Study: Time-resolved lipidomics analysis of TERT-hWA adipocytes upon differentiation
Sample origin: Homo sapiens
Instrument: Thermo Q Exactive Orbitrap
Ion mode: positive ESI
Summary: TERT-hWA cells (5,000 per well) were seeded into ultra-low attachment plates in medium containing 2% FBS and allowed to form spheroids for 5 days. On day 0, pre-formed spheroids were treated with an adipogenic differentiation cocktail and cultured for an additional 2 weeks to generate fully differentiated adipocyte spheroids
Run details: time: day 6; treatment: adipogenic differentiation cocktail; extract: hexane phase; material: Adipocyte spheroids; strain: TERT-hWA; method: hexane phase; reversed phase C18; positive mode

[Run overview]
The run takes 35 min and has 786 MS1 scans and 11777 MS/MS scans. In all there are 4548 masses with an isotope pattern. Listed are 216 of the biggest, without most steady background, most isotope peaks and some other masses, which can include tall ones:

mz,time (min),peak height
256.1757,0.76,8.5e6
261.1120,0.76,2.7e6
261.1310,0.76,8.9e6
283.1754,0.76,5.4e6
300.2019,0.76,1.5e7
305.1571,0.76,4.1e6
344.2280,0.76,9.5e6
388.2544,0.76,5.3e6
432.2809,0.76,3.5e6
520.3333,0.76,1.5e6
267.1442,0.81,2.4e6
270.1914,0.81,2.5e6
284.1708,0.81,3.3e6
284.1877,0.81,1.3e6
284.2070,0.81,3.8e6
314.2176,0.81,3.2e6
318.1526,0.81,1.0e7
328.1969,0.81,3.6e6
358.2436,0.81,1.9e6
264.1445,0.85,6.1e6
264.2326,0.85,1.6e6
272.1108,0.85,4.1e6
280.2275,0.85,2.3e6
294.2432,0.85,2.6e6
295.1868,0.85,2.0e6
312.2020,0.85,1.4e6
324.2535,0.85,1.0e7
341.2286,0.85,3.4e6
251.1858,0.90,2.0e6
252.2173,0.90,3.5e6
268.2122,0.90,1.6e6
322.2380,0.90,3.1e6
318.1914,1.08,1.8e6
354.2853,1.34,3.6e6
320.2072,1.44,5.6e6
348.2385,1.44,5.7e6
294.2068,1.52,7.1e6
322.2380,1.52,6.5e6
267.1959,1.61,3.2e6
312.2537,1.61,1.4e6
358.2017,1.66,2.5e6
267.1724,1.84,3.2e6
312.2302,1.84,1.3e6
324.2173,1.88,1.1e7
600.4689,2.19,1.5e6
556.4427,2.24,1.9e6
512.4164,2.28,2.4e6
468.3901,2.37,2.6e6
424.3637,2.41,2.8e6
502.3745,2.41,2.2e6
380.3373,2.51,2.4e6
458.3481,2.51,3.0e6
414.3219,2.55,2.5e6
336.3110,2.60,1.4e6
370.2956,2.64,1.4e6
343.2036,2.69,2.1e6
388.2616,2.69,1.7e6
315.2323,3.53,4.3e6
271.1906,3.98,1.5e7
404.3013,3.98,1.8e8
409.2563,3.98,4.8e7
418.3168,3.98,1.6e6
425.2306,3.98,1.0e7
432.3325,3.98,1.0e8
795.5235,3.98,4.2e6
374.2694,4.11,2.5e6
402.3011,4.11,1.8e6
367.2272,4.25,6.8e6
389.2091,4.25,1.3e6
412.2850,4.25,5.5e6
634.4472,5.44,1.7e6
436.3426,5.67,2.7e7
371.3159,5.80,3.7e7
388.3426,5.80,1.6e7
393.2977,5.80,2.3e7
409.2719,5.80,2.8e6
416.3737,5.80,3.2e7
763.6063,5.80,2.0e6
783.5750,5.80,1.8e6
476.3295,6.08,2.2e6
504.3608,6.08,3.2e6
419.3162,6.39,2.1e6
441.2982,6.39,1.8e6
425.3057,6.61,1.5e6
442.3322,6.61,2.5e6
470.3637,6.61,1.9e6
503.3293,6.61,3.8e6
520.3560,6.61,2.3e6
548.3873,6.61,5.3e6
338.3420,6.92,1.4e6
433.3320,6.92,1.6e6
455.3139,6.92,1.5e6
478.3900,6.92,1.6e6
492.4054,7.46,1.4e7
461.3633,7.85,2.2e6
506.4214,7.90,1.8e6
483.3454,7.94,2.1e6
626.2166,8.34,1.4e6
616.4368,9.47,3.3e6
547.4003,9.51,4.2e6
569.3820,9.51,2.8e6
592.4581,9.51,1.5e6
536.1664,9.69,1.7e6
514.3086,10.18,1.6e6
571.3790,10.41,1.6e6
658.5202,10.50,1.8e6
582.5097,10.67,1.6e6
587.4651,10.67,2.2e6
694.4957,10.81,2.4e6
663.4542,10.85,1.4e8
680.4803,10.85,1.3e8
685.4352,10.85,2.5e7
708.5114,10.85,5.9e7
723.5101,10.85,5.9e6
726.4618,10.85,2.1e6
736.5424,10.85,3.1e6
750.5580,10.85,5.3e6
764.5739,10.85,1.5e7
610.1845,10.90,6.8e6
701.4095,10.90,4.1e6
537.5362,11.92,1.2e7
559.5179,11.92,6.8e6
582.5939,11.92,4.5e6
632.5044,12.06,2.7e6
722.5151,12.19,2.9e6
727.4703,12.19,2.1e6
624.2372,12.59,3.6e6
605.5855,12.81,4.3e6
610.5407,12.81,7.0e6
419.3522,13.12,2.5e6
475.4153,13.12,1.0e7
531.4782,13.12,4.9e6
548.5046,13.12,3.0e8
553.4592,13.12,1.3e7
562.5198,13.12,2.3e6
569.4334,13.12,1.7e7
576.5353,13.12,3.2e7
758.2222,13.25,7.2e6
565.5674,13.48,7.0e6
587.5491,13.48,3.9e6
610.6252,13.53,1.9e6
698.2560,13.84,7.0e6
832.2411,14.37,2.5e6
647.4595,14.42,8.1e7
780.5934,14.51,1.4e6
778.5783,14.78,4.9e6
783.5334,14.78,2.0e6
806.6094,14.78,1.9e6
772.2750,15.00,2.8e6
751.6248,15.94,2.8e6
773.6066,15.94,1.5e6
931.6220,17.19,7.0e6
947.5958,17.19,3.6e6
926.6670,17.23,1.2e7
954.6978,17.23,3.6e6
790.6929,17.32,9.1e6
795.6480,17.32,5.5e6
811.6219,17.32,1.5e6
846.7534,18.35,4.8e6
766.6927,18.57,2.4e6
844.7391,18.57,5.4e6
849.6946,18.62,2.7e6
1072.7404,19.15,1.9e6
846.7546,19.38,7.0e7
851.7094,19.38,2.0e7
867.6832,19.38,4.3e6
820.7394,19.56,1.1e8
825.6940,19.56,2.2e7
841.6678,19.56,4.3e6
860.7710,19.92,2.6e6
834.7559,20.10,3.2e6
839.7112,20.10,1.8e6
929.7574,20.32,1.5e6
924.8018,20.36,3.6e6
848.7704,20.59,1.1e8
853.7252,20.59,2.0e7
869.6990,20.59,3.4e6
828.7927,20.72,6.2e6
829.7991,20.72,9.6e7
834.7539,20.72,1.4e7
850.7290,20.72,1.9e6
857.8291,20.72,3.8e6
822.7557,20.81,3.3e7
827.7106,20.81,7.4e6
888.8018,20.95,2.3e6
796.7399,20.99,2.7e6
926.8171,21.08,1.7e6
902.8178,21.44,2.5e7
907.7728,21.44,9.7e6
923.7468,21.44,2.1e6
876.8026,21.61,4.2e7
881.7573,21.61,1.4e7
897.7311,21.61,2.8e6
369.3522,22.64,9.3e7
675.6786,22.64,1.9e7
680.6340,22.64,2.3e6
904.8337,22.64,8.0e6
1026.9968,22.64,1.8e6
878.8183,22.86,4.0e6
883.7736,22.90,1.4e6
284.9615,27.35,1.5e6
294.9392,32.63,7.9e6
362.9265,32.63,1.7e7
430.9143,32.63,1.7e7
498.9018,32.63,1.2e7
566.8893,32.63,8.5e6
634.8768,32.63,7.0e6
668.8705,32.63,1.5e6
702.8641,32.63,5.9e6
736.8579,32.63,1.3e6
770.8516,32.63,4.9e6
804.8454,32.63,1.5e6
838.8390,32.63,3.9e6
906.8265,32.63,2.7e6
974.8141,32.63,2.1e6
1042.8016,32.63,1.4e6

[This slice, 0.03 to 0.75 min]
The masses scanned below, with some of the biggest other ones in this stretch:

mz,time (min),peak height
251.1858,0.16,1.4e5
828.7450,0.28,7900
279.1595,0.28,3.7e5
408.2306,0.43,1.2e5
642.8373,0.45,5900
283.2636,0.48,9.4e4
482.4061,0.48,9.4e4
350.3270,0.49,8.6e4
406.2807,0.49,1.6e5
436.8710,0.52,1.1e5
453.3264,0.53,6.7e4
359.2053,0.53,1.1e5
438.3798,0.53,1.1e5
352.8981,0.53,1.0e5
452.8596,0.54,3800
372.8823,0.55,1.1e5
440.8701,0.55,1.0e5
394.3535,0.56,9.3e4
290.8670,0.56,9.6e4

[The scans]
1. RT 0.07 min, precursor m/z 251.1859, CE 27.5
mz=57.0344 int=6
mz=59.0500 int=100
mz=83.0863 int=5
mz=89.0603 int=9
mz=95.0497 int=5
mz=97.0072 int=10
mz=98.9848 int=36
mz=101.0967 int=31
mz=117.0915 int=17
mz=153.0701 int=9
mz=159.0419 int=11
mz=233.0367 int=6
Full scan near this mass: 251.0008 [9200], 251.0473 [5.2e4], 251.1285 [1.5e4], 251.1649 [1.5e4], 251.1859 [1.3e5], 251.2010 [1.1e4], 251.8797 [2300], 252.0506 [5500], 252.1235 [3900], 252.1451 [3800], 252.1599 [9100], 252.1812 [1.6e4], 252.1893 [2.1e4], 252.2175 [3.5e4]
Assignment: C12H27O5+; most likely C12H26O5 as [M+H]+. No structure assigned. (p = 0.97). Class: Organooxygen compounds.
Peak assignments: 117.0915 C6H13O2+ | 101.0967 C6H13O+ | 95.0497 C6H7O+ | 89.0603 C4H9O2+ | 83.0863 C6H11+ | 59.0500 C3H7O+ | 57.0344 C3H5O+
Candidates for C12H26O5 [M+H]+, with the chance of each: Tetrapropylene glycol, CC(O)COC(C)COC(C)COC(C)CO, p=31% | 1-[2-[2-(2-hydroxypropoxy)propoxy]propoxy]propan-2-ol, CC(O)COCC(C)OCC(C)OCC(C)O, p=6% | 3-[3-[3-(3-hydroxypropoxy)propoxy]propoxy]propan-1-ol, OCCCOCCCOCCCOCCCO, p=5% | CC(O)COC(C)COCC(C)OCC(C)O, p=3% | none of these, p=55%

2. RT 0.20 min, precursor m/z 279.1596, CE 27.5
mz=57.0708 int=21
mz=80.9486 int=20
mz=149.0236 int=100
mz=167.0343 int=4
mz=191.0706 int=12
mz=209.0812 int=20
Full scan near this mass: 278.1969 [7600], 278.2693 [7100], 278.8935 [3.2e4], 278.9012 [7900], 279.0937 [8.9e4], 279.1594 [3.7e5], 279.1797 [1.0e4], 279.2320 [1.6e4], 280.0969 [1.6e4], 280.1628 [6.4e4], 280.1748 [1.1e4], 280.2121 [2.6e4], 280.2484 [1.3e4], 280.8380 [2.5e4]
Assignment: C16H23O4+; most likely C16H22O4 as [M+H]+. No structure assigned. (p = 0.94). Class: Benzene and substituted derivatives.
Peak assignments: 209.0812 C11H13O4+ loss of C5H10 | 191.0706 C11H11O3+ loss of C5H12O | 167.0343 C8H7O4+ | 149.0236 C8H5O3+ | 57.0708 C4H9+
Candidates for C16H22O4 [M+H]+, with the chance of each: 2-O-pentan-2-yl 1-O-propyl benzene-1,2-dicarboxylate, CCCOC(=O)c1ccccc1C(=O)OC(C)CCC, p=6% | Dibutyl phthalate, CCCCOC(=O)c1ccccc1C(=O)OCCCC, p=4% | Diisobutyl phthalate, CC(C)COC(=O)c1ccccc1C(=O)OCC(C)C, p=3% | none of these, p=87%

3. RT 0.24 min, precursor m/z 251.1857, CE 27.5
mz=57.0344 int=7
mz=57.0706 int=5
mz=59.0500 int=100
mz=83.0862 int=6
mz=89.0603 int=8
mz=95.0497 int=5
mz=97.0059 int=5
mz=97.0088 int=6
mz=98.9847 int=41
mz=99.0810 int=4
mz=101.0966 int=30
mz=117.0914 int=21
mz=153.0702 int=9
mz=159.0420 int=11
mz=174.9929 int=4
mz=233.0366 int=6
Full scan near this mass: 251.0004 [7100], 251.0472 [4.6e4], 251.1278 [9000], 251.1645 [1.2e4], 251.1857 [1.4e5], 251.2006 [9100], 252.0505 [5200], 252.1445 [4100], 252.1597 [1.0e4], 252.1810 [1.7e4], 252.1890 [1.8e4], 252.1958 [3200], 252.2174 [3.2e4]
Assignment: C12H27O5+; most likely C12H26O5 as [M+H]+. No structure assigned. (p = 0.97). Class: Organooxygen compounds.
Peak assignments: 117.0914 C6H13O2+ | 101.0966 C6H13O+ | 99.0810 C6H11O+ | 95.0497 C6H7O+ | 89.0603 C4H9O2+ | 83.0862 C6H11+ | 59.0500 C3H7O+ | 57.0706 C4H9+ | 57.0344 C3H5O+
Candidates for C12H26O5 [M+H]+, with the chance of each: Tetrapropylene glycol, CC(O)COC(C)COC(C)COC(C)CO, p=31% | 1-[2-[2-(2-hydroxypropoxy)propoxy]propoxy]propan-2-ol, CC(O)COCC(C)OCC(C)OCC(C)O, p=6% | 3-[3-[3-(3-hydroxypropoxy)propoxy]propoxy]propan-1-ol, OCCCOCCCOCCCOCCCO, p=5% | CC(O)COC(C)COCC(C)OCC(C)O, p=3% | none of these, p=55%

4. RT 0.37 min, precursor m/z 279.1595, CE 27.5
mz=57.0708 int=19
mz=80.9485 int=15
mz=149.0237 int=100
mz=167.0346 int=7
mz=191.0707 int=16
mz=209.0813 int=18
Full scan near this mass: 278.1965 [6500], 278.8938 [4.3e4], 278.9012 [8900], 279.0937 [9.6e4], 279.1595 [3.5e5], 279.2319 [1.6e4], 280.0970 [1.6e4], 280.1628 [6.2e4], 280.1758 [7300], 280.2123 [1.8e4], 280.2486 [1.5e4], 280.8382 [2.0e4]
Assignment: C16H23O4+; most likely C16H22O4 as [M+H]+. No structure assigned. (p = 0.95). Class: Benzene and substituted derivatives.
Peak assignments: 209.0813 C11H13O4+ loss of C5H10 | 191.0707 C11H11O3+ loss of C5H12O | 167.0346 C8H7O4+ | 149.0237 C8H5O3+ | 57.0708 C4H9+
Candidates for C16H22O4 [M+H]+, with the chance of each: 2-O-pentan-2-yl 1-O-propyl benzene-1,2-dicarboxylate, CCCOC(=O)c1ccccc1C(=O)OC(C)CCC, p=6% | Dibutyl phthalate, CCCCOC(=O)c1ccccc1C(=O)OCCCC, p=4% | Diisobutyl phthalate, CC(C)COC(=O)c1ccccc1C(=O)OCC(C)C, p=3% | none of these, p=87%

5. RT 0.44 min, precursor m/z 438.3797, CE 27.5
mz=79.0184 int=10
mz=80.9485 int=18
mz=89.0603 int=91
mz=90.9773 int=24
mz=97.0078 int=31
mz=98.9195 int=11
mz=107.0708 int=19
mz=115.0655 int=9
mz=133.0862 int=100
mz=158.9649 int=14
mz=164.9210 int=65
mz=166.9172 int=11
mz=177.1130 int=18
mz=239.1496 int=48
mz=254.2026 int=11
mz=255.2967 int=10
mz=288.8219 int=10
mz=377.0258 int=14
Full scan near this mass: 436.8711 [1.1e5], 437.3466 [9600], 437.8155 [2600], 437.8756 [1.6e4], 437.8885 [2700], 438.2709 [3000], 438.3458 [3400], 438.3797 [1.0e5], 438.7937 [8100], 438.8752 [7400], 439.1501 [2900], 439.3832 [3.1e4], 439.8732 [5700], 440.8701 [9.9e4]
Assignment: C23H52NO6+; most likely C23H48O6 as [M+NH4]+. No structure assigned. (p = 0.92). Class: Organooxygen compounds.
Peak assignments: 239.1496 C10H23O6+ | 107.0708 C4H11O3+ | 79.0184 C5H3O+
Candidates for C23H48O6 [M+NH4]+, with the chance of each: 2-[2-[2-[2-(2-tridecoxyethoxy)ethoxy]ethoxy]ethoxy]ethanol, CCCCCCCCCCCCCOCCOCCOCCOCCOCCO, p=31% | CCCCCCCCCCCC(C)OCCOCCOCCOCCOCCO (in silico), p=5% | none of these, p=64%

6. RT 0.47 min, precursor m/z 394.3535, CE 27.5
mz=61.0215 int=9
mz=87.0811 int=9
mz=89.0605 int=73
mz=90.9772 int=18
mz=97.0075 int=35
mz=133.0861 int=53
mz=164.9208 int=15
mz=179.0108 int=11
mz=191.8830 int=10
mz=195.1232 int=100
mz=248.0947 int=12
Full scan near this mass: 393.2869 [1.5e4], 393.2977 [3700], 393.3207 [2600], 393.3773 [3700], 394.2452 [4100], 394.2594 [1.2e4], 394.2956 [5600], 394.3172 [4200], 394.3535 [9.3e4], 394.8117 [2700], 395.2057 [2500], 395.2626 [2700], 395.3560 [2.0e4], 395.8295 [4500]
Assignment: C21H48NO5+; most likely C21H44O5 as [M+NH4]+. No structure assigned. (p = 0.92). Class: Organooxygen compounds.
Peak assignments: 195.1232 C8H19O5+ | 87.0811 C5H11O+
Candidates for C21H44O5 [M+NH4]+, with the chance of each: 2-[2-[2-(2-tridecoxyethoxy)ethoxy]ethoxy]ethanol, CCCCCCCCCCCCCOCCOCCOCCOCCO, p=13% | 2-[2-[2-(2-tridecan-7-yloxyethoxy)ethoxy]ethoxy]ethanol, CCCCCCC(CCCCCC)OCCOCCOCCOCCO, p=6% | CCCCCCCCCCCC(C)OCCOCCOCCOCCO (in silico), p=4% | none of these, p=77%

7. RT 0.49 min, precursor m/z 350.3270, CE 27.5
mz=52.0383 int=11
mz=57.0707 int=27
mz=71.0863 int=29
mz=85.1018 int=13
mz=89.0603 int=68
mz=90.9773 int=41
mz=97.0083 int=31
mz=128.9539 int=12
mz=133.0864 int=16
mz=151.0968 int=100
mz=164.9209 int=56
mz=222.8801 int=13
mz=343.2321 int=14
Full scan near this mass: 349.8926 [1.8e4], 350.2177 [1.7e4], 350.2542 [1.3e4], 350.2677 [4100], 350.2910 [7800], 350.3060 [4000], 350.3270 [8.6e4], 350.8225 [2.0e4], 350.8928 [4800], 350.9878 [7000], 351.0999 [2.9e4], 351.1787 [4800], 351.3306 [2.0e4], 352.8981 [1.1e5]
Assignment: C19H44NO4+; most likely C19H40O4 as [M+NH4]+. No structure assigned. (p = 0.91). Class: Organooxygen compounds.
Peak assignments: 151.0968 C6H15O4+ | 85.1018 C6H13+ | 71.0863 C5H11+ | 57.0707 C4H9+
Candidates for C19H40O4 [M+NH4]+, with the chance of each: 2-[2-(2-tridecoxyethoxy)ethoxy]ethanol, CCCCCCCCCCCCCOCCOCCOCCO, p=49% | 2-[2-(2-tridecan-2-yloxyethoxy)ethoxy]ethanol, CCCCCCCCCCCC(C)OCCOCCOCCO, p=5% | none of these, p=46%

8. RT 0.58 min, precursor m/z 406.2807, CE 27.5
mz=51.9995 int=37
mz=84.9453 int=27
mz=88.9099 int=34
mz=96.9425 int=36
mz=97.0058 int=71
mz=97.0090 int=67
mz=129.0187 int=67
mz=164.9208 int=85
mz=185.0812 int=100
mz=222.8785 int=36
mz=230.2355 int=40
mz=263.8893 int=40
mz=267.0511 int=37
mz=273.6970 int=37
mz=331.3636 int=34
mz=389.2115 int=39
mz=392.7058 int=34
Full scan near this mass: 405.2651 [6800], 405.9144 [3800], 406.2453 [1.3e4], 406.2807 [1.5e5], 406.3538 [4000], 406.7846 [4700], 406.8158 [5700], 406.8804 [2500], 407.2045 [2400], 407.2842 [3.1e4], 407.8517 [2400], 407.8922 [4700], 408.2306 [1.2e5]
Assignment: Tentative composition C20H40NO7+. This spectrum alone may not be enough to confirm it. Much of the strong signal is not assigned to this ion.

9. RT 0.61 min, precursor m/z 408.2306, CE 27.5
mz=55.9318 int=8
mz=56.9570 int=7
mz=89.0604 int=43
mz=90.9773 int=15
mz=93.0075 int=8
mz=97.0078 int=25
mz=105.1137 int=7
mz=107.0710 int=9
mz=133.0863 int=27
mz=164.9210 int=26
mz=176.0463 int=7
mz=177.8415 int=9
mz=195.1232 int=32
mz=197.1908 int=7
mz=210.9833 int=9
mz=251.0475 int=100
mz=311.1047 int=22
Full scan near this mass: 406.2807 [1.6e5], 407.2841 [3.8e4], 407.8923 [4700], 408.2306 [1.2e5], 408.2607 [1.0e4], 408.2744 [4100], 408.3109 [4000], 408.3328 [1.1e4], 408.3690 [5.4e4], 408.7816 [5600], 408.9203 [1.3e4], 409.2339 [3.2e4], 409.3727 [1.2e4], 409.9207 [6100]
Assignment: Fragments with one fitting formula: 133.0863 C6H13O3+, 107.0710 C4H11O3+, 105.1137 C3H13N4+, 89.0604 C4H9O2+. Possible markers: 133.0863 (polyethylene glycol unit), 89.0604 (polyethylene glycol unit). No confident formula. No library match.

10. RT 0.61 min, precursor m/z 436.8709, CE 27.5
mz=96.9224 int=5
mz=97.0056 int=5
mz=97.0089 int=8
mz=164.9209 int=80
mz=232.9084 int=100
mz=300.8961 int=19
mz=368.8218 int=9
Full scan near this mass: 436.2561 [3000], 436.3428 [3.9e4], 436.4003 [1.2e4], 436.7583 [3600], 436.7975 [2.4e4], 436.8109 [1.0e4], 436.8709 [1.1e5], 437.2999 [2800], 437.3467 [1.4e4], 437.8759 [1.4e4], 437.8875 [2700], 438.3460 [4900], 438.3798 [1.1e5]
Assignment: Likely inorganic or metal-containing ion. (p = 0.80)

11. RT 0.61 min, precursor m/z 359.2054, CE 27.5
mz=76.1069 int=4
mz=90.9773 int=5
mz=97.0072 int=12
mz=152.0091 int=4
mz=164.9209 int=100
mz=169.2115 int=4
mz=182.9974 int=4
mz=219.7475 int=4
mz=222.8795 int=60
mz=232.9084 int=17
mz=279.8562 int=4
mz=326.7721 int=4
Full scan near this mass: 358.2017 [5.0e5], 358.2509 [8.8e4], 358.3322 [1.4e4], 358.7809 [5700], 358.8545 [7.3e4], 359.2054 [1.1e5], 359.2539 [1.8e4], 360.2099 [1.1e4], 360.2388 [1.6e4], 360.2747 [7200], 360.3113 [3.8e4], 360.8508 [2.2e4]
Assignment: Tentative composition C21H28NO4+. What was isolated is the M+1 isotope of that ion. The spectrum may be mixed.

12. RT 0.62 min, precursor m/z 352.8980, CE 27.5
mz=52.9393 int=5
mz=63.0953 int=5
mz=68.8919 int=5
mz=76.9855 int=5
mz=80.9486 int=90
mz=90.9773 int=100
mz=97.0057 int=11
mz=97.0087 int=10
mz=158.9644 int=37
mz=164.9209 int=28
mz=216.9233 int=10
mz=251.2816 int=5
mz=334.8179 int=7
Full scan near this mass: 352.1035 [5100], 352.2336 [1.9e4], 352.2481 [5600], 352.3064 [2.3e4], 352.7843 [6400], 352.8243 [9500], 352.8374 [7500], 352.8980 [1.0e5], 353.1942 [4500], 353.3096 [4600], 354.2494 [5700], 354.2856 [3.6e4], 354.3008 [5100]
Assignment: Likely inorganic or metal-containing ion. (p = 0.80)

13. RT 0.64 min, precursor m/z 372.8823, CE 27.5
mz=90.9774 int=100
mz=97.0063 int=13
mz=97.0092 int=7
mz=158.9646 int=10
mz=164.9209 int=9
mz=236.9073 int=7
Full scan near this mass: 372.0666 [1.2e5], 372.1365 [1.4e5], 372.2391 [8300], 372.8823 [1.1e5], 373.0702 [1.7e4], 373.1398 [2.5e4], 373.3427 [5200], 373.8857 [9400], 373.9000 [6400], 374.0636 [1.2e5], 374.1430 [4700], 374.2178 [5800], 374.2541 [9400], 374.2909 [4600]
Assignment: Likely inorganic or metal-containing ion. (p = 0.80)

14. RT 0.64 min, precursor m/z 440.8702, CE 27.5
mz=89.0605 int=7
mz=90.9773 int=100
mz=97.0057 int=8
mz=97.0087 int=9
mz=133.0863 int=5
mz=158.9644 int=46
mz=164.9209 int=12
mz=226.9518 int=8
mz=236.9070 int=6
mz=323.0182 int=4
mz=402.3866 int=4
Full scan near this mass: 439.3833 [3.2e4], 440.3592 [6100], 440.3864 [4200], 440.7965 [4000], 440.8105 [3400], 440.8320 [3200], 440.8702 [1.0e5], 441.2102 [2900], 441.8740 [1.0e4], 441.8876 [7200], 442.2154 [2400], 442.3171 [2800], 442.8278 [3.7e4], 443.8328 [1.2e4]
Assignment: Likely inorganic or metal-containing ion. (p = 0.80)

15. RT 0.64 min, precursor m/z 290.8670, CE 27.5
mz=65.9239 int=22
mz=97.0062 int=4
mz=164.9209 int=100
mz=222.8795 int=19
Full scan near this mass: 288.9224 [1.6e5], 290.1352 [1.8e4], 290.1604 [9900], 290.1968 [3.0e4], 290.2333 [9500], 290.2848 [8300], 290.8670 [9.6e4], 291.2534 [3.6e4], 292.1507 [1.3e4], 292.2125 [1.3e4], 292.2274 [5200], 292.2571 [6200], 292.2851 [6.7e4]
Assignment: Likely inorganic or metal-containing ion. (p = 0.80)

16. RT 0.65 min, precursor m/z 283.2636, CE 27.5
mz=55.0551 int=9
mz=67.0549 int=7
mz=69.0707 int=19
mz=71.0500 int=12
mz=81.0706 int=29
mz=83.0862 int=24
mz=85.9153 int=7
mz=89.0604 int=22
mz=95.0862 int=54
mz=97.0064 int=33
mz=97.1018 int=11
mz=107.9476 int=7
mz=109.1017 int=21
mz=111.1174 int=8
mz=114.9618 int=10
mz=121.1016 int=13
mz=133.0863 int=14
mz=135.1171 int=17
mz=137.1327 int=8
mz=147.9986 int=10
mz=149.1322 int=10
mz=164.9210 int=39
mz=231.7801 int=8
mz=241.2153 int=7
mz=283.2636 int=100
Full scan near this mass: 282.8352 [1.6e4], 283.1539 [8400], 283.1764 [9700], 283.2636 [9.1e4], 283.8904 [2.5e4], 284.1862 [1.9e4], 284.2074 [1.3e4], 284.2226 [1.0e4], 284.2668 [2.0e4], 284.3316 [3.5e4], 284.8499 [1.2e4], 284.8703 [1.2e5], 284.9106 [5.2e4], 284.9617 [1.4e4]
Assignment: C18H35O2+; most likely C18H34O2 as [M+H]+. No structure assigned. (p = 0.90).
Peak assignments: 283.2636 precursor | 149.1322 C11H17+ | 137.1327 C10H17+ | 135.1171 C10H15+ | 121.1016 C9H13+ | 111.1174 C8H15+ | 109.1017 C8H13+ | 97.1018 C7H13+ | 95.0862 C7H11+ | 83.0862 C6H11+ | 81.0706 C6H9+ | 71.0500 C4H7O+ | 69.0707 C5H9+ | 67.0549 C5H7+ | 55.0551 C4H7+

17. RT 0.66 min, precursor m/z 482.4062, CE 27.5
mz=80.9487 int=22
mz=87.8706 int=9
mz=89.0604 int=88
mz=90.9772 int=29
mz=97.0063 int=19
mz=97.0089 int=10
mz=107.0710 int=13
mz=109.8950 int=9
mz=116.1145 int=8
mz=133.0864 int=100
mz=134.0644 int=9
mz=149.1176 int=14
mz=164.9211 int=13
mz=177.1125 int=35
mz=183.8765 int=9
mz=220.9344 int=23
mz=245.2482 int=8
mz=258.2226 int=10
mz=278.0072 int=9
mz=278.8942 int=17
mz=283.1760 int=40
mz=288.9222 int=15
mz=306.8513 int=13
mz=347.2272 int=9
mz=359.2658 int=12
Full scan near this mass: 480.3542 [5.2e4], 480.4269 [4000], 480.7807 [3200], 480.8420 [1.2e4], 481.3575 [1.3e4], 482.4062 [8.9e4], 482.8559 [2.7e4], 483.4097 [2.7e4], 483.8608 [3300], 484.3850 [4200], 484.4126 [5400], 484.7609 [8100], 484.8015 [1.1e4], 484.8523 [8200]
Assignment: C25H56NO7+; most likely C25H52O7 as [M+NH4]+. No structure assigned. This scan alone may not settle the call. (p = 0.91).
Peak assignments: 283.1760 C12H27O7+ | 258.2226 C18H28N+ | 245.2482 C15H33O2+ | 149.1176 C7H17O3+ | 107.0710 C4H11O3+
Candidates for C25H52O7 [M+NH4]+, with the chance of each: CCCCCCCCCCCCCOCCOCCOCCOCCOCCOCCO, p=21% | CCCCCCCCCCCC(C)OCCOCCOCCOCCOCCOCCO (in silico), p=5% | none of these, p=74%

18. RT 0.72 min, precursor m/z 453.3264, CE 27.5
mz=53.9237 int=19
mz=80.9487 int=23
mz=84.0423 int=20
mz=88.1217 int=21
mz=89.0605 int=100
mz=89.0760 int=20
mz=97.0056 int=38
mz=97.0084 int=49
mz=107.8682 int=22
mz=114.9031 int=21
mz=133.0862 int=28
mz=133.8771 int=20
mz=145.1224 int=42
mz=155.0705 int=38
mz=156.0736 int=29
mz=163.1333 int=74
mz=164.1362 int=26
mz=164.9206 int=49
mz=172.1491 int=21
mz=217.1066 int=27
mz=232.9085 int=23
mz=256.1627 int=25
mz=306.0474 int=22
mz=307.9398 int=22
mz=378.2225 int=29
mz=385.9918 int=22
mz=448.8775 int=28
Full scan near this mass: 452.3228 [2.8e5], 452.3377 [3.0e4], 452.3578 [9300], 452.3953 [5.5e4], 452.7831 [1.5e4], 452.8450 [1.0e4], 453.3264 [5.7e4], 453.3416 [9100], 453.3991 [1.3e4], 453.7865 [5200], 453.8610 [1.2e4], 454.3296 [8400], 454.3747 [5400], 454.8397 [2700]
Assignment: Ion formula C22H46NO8+; adduct and structure open. What was isolated is the M+1 isotope of that ion.

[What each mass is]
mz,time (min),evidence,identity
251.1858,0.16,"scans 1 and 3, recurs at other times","probably C12H26O5 [M+H]+ (perhaps background, or a peak's tail)"
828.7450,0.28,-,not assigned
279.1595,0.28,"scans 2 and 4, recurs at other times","probably C16H22O4 [M+H]+ (perhaps background, or a peak's tail)"
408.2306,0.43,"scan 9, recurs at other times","not assigned (perhaps background, or a peak's tail)"
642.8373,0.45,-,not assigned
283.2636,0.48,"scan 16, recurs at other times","probably C18H34O2 [M+H]+ (perhaps background, or a peak's tail)"
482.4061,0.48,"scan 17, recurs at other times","probably C25H52O7 [M+NH4]+ (perhaps background, or a peak's tail)"
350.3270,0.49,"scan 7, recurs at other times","probably C19H40O4 [M+NH4]+ (perhaps background, or a peak's tail)"
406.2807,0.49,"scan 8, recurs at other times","tentatively C20H40NO7+ (the spectrum may be mixed) (perhaps background, or a peak's tail)"
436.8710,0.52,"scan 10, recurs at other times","probably an inorganic or metal-containing ion (perhaps background, or a peak's tail)"
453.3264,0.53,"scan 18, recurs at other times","perhaps an isotope peak of C22H46NO8+ (perhaps background, or a peak's tail)"
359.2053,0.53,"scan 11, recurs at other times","perhaps an isotope peak of C21H28NO4+ (perhaps background, or a peak's tail)"
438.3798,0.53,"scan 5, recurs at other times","probably C23H48O6 [M+NH4]+ (perhaps background, or a peak's tail)"
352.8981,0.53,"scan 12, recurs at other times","probably an inorganic or metal-containing ion (perhaps background, or a peak's tail)"
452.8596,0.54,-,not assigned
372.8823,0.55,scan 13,probably an inorganic or metal-containing ion
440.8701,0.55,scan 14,probably an inorganic or metal-containing ion
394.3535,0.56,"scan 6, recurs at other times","probably C21H44O5 [M+NH4]+ (perhaps background, or a peak's tail)"
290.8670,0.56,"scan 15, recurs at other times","probably an inorganic or metal-containing ion (perhaps background, or a peak's tail)"